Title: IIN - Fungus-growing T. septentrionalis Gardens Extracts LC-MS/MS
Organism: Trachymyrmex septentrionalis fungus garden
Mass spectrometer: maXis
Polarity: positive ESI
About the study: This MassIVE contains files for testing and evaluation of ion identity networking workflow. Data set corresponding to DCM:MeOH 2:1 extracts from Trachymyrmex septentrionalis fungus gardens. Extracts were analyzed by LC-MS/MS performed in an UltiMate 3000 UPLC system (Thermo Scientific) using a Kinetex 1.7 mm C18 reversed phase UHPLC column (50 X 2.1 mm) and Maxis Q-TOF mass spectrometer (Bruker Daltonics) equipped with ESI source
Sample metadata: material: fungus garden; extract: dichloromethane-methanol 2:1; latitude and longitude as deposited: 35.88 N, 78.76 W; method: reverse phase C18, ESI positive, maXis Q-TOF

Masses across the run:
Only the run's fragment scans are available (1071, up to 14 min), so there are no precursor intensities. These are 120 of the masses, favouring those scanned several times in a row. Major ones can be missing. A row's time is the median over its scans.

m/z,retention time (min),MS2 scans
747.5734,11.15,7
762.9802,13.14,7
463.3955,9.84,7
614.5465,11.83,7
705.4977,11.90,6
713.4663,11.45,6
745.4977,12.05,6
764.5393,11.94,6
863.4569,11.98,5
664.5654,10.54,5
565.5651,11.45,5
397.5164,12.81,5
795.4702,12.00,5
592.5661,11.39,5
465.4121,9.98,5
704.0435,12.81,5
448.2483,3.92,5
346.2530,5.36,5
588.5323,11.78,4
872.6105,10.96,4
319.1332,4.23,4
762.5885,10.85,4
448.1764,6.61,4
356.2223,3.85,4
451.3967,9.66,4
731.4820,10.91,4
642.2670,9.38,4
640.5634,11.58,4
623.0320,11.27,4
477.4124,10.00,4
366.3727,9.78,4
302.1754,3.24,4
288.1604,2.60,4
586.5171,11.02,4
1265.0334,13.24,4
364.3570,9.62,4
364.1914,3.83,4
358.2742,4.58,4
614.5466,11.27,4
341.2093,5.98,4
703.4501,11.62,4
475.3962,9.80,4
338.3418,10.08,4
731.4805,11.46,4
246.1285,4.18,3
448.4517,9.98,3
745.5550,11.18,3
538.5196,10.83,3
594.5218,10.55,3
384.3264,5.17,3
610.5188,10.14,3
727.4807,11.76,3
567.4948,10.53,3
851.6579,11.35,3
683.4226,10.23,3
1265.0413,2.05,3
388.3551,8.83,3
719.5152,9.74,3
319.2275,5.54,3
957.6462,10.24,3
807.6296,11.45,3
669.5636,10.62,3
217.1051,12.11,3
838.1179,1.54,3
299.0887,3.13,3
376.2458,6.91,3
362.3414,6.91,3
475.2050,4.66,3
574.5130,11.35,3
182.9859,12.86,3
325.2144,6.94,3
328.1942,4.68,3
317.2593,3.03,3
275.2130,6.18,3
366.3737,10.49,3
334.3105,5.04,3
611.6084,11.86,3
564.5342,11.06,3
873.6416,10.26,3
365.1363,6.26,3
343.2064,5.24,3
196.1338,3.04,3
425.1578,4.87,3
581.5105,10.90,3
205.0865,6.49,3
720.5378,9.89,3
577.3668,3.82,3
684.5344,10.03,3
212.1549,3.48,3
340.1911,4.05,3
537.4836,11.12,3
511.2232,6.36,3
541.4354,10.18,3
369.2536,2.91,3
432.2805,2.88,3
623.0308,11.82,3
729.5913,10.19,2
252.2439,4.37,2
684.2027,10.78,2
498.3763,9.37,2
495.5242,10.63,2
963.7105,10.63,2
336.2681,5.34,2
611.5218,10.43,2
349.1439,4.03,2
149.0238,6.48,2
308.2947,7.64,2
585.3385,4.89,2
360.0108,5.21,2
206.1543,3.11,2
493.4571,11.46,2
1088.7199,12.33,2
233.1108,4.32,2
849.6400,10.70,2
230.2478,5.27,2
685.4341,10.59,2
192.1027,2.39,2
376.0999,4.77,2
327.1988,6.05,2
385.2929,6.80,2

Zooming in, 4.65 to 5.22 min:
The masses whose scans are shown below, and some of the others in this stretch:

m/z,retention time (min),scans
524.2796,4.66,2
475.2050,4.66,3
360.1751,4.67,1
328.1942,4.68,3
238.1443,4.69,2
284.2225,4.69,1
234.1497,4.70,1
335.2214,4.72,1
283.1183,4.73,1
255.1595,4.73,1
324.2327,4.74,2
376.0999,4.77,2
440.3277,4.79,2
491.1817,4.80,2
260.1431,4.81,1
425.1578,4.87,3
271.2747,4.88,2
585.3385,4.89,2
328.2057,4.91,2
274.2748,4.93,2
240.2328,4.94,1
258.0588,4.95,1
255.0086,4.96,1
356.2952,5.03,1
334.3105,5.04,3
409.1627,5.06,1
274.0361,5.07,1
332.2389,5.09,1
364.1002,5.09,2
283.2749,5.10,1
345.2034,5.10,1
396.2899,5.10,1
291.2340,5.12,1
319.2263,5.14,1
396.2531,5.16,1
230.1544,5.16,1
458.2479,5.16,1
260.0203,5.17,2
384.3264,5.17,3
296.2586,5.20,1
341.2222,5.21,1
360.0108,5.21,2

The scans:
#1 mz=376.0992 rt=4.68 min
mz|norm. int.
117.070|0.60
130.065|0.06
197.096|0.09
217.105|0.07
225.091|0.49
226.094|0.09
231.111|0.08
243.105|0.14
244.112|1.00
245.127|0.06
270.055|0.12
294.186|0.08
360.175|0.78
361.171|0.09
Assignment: Small ions: 130.065 C9H8N+, 117.070 C9H9+.

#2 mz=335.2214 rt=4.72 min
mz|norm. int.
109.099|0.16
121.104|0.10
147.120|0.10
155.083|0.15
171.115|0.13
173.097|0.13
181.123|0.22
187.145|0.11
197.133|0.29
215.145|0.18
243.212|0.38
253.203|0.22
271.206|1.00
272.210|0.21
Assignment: Ion C20H31O4+, likely [M+H]+ of C20H30O4; structure open.

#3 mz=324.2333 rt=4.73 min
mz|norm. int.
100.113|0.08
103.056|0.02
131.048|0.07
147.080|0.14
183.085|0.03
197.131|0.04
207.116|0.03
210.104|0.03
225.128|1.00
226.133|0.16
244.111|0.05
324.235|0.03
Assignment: Formula candidates: C22H30NO+ 0.69. Top candidate: [M+H]+ of C22H29NO. Assuming C22H30NO+: assigned product ions: 225.128 C16H17O+, 147.080 C10H11O+, 131.048 C9H7O+, 100.113 C6H14N+.

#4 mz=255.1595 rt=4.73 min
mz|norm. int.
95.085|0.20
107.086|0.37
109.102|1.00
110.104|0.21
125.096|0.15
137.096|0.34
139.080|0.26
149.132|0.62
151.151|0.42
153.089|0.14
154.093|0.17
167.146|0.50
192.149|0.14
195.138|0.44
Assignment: Losses from the precursor: C2H4O2 to 195.138, C6H10O4 to 109.102. Small ions: 109.102 C8H13+, 107.086 C8H11+.

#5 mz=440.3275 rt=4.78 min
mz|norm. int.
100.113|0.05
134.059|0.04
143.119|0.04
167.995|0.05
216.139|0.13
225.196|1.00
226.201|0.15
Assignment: Best ion formula, uncertain: C27H42N3O2+.
Assigned peaks:
  225.196 = C13H25N2O+
  216.139 = C14H18NO+
  100.113 = C6H14N+

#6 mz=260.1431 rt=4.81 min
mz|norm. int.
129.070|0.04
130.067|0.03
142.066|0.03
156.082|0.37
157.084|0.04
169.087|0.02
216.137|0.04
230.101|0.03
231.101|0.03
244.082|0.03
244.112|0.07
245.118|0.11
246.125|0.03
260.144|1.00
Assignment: Best ion formula, uncertain: C19H18N+.
Assigned peaks:
  260.144 = C19H18N+ (precursor)
  244.112 = C18H14N+ (CH4 lost)
  156.082 = C11H10N+
  142.066 = C10H8N+
  129.070 = C10H9+

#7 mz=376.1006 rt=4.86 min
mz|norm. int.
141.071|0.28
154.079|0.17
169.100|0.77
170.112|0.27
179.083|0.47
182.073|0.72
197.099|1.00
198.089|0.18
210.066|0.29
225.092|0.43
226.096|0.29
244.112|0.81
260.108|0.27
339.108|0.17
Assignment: No confident match or formula.

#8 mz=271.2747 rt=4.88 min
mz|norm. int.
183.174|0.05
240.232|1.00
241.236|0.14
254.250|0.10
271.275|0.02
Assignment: Ion C16H35N2O+, likely [M+H]+ of C16H34N2O; structure open.
Assigned peaks:
  271.275 = C16H35N2O+ (precursor)
  254.250 = C16H32NO+ (NH3 lost)
  240.232 = C15H30NO+ (CH5N lost)
  183.174 = C12H23O+ (C4H12N2 lost)

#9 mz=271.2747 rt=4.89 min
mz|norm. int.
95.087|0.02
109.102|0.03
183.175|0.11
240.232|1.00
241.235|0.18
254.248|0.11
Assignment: [M+H]+ of C16H34N2O; a weak lead is N-[3-(methylamino)propyl]dodecanamide, CCCCCCCCCCCC(=O)NCCCNC or something close to it.
Assigned peaks:
  254.248 = C16H32NO+ (NH3 lost)
  240.232 = C15H30NO+ (CH5N lost)
  183.175 = C12H23O+ (C4H12N2 lost)

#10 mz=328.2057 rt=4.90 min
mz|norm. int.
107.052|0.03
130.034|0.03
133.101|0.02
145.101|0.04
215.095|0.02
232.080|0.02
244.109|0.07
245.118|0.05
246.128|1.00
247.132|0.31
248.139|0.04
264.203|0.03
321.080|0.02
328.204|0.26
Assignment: Ion C24H26N+, likely [M+H]+ of C24H25N; structure open.
Assigned peaks:
  328.204 = C24H26N+ (precursor)
  246.128 = C18H16N+ (C6H10 lost)

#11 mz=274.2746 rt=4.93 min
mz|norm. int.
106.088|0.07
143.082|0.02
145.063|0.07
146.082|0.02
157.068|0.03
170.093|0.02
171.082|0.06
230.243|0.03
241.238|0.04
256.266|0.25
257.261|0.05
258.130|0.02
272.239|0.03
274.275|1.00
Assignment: Best ion formula, uncertain: C16H36NO2+.

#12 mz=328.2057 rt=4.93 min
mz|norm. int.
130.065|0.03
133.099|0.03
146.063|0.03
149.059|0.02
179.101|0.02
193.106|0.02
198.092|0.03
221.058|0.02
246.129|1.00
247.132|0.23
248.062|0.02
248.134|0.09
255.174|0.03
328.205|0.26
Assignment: Ion C24H26N+, likely [M+H]+ of C24H25N; structure open. A better scan would help confirm this.
Assigned peaks:
  328.205 = C24H26N+ (precursor)
  246.129 = C18H16N+ (C6H10 lost)

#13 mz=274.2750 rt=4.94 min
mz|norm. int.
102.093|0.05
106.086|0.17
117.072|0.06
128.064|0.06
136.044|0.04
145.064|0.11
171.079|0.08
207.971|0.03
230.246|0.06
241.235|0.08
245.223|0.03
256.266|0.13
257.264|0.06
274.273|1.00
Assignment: Best ion formula, uncertain: C16H36NO2+.

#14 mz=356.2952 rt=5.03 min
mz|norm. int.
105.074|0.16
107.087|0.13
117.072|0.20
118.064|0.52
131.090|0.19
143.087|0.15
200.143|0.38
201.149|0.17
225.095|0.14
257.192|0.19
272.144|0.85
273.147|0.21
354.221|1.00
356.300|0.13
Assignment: Small ions: 107.087 C8H11+.

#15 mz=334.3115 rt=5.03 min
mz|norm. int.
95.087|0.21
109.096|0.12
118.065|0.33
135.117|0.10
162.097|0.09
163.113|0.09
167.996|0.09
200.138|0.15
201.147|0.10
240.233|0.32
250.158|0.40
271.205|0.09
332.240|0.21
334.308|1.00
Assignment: Small ions: 135.117 C10H15+, 118.065 C8H8N+, 95.087 C7H11+.

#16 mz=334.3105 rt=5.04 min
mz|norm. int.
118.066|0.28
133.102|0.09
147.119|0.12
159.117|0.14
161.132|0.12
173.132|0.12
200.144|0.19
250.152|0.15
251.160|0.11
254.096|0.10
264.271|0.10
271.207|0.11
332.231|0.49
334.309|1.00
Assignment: Small ions: 133.102 C10H13+, 118.066 C8H8N+.

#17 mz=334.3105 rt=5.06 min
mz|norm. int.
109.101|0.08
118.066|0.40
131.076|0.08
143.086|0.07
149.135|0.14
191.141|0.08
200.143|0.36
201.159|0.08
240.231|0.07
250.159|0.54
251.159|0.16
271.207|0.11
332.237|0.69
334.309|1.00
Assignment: No annotation.

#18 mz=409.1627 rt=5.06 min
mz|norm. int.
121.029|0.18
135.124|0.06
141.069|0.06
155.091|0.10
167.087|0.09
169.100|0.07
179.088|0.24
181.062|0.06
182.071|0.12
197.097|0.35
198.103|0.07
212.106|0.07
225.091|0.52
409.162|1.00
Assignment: Best ion formula, uncertain: C22H26NaO6+. A better scan would help confirm this.
Assigned peaks:
  409.162 = C22H26NaO6+ (precursor)
  225.091 = C15H13O2+
  197.097 = C14H13O+
  181.062 = C11H10NaO+
  169.100 = C13H13+
  167.087 = C13H11+
  141.069 = C11H9+
  121.029 = C7H5O2+

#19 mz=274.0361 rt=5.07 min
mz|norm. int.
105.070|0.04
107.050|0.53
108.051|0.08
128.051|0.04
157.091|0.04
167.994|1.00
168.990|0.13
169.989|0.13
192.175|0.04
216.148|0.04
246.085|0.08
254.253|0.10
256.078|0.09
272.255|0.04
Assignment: Formula candidates: C8H11F3NO4S+ 0.15.

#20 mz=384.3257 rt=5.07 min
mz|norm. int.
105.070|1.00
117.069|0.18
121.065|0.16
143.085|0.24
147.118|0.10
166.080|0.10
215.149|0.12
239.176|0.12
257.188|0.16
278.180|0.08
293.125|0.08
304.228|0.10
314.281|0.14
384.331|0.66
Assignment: Formula candidates: C26H42NO+ 0.77. Top candidate: [M+H]+ of C26H41NO. Assuming C26H42NO+: fragment formulas: 314.281 C22H36N+, 257.188 C18H25O+, 143.085 C11H11+, 121.065 C8H9O+, 117.069 C9H9+, 105.070 C8H9+.

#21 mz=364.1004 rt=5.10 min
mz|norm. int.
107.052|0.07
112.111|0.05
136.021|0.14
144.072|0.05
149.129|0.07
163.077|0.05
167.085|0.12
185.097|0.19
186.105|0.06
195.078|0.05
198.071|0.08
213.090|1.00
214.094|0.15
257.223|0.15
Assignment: Unassigned.

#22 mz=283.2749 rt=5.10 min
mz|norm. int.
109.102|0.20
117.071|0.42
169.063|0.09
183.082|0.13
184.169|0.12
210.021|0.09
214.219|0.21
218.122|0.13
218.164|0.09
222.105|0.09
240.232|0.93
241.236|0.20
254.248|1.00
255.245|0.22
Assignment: Best ion formula, uncertain: C17H35N2O+. A better scan would help confirm this.
Assigned peaks:
  255.245 = C15H31N2O+ (C2H4 lost)
  254.248 = C16H32NO+ (CH3N lost)
  240.232 = C15H30NO+ (C2H5N lost)
  184.169 = C11H22NO+ (C6H13N lost)
  117.071 = C9H9+
  109.102 = C8H13+

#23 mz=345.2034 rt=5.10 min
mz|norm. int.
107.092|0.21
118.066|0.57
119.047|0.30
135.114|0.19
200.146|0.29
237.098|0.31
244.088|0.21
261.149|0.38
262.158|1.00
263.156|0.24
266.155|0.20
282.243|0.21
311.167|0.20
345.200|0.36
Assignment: Best ion formula, uncertain: C21H29O4+. A better scan would help confirm this. Some main peaks are unassigned, so the spectrum may be mixed.

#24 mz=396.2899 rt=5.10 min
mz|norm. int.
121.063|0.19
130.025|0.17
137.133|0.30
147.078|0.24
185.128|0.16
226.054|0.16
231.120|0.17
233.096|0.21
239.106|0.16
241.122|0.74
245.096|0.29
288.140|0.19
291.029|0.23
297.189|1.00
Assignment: Best ion formula, uncertain: C26H38NO2+. Some main peaks are unassigned, so the spectrum may be mixed.

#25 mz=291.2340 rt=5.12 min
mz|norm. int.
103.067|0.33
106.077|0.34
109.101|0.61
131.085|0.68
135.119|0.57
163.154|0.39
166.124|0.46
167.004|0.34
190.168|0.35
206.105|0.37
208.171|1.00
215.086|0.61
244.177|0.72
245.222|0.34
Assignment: Small ions: 109.101 C8H13+.

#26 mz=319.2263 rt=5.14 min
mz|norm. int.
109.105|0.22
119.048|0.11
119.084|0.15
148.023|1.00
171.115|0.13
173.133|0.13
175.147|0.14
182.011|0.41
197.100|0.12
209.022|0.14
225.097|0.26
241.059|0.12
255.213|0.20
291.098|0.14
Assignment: Best ion formula, uncertain: C20H31O3+. Some main peaks are unassigned, so the spectrum may be mixed.

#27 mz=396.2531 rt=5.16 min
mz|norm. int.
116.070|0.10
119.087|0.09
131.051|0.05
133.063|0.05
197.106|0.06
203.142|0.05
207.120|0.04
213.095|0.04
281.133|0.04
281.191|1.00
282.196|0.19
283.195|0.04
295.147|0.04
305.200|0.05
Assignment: Best ion formula, uncertain: C25H34NO3+.
Assigned peaks:
  281.191 = C20H25O+
  203.142 = C14H19O+
  133.063 = C9H9O+
  116.070 = C5H10NO2+

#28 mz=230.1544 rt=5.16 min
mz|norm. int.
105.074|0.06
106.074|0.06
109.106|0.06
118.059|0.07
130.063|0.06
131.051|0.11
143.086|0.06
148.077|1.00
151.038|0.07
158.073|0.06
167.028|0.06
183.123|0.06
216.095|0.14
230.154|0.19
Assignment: Best ion formula, uncertain: C15H20NO+. Some main peaks are unassigned, so the spectrum may be mixed.

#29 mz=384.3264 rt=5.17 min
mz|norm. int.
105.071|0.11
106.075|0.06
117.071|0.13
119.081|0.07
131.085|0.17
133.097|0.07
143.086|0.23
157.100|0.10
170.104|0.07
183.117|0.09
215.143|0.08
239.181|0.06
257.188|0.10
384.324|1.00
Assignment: Best ion formula, uncertain: C26H42NO+.
Assigned peaks:
  384.324 = C26H42NO+ (precursor)
  257.188 = C18H25O+
  239.181 = C18H23+
  215.143 = C15H19O+
  183.117 = C14H15+
  157.100 = C12H13+
  143.086 = C11H11+
  131.085 = C10H11+
  117.071 = C9H9+
  105.071 = C8H9+

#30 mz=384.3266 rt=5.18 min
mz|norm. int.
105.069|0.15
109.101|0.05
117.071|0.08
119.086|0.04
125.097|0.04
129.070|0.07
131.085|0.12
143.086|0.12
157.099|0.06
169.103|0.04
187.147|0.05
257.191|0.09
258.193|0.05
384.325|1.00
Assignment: Formula candidates: C26H42NO+ 0.69. Top candidate: [M+H]+ of C26H41NO. Assuming C26H42NO+: assigned product ions: 257.191 C18H25O+, 187.147 C14H19+, 143.086 C11H11+, 131.085 C10H11+, 129.070 C10H9+, 125.097 C8H13O+, 119.086 C9H11+, 109.101 C8H13+, 105.069 C8H9+.

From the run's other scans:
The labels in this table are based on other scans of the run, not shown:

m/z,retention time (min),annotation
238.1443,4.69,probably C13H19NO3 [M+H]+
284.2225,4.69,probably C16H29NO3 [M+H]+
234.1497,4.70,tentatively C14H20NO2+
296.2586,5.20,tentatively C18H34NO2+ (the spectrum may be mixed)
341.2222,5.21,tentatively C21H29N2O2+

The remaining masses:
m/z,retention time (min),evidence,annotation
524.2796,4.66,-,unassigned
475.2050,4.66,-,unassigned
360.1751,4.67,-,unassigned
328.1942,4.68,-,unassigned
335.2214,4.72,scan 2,probably C20H30O4 [M+H]+
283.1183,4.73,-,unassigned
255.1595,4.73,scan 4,unassigned
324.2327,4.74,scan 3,unassigned
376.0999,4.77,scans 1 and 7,unassigned
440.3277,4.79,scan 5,tentatively C27H42N3O2+
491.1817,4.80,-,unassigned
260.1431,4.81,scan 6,tentatively C19H18N+
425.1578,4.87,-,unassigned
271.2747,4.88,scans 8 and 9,"tentatively N-[3-(methylamino)propyl]dodecanamide or an isomer, C16H34N2O [M+H]+, usually a lab contaminant"
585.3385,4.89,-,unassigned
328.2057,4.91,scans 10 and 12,probably C24H25N [M+H]+
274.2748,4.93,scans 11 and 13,tentatively C16H36NO2+
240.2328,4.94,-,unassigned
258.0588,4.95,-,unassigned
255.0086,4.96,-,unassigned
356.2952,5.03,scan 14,unassigned
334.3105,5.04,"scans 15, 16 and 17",unassigned
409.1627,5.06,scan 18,tentatively C22H26NaO6+
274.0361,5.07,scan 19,unassigned
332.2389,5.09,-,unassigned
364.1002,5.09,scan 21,unassigned
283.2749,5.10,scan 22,tentatively C17H35N2O+
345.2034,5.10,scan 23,tentatively C21H29O4+ (the spectrum may be mixed)
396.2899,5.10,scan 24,tentatively C26H38NO2+ (the spectrum may be mixed)
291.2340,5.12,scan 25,unassigned
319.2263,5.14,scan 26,tentatively C20H31O3+ (the spectrum may be mixed)
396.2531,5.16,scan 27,tentatively C25H34NO3+
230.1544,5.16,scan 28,tentatively C15H20NO+ (the spectrum may be mixed)
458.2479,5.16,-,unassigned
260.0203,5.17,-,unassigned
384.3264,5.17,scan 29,tentatively C26H42NO+
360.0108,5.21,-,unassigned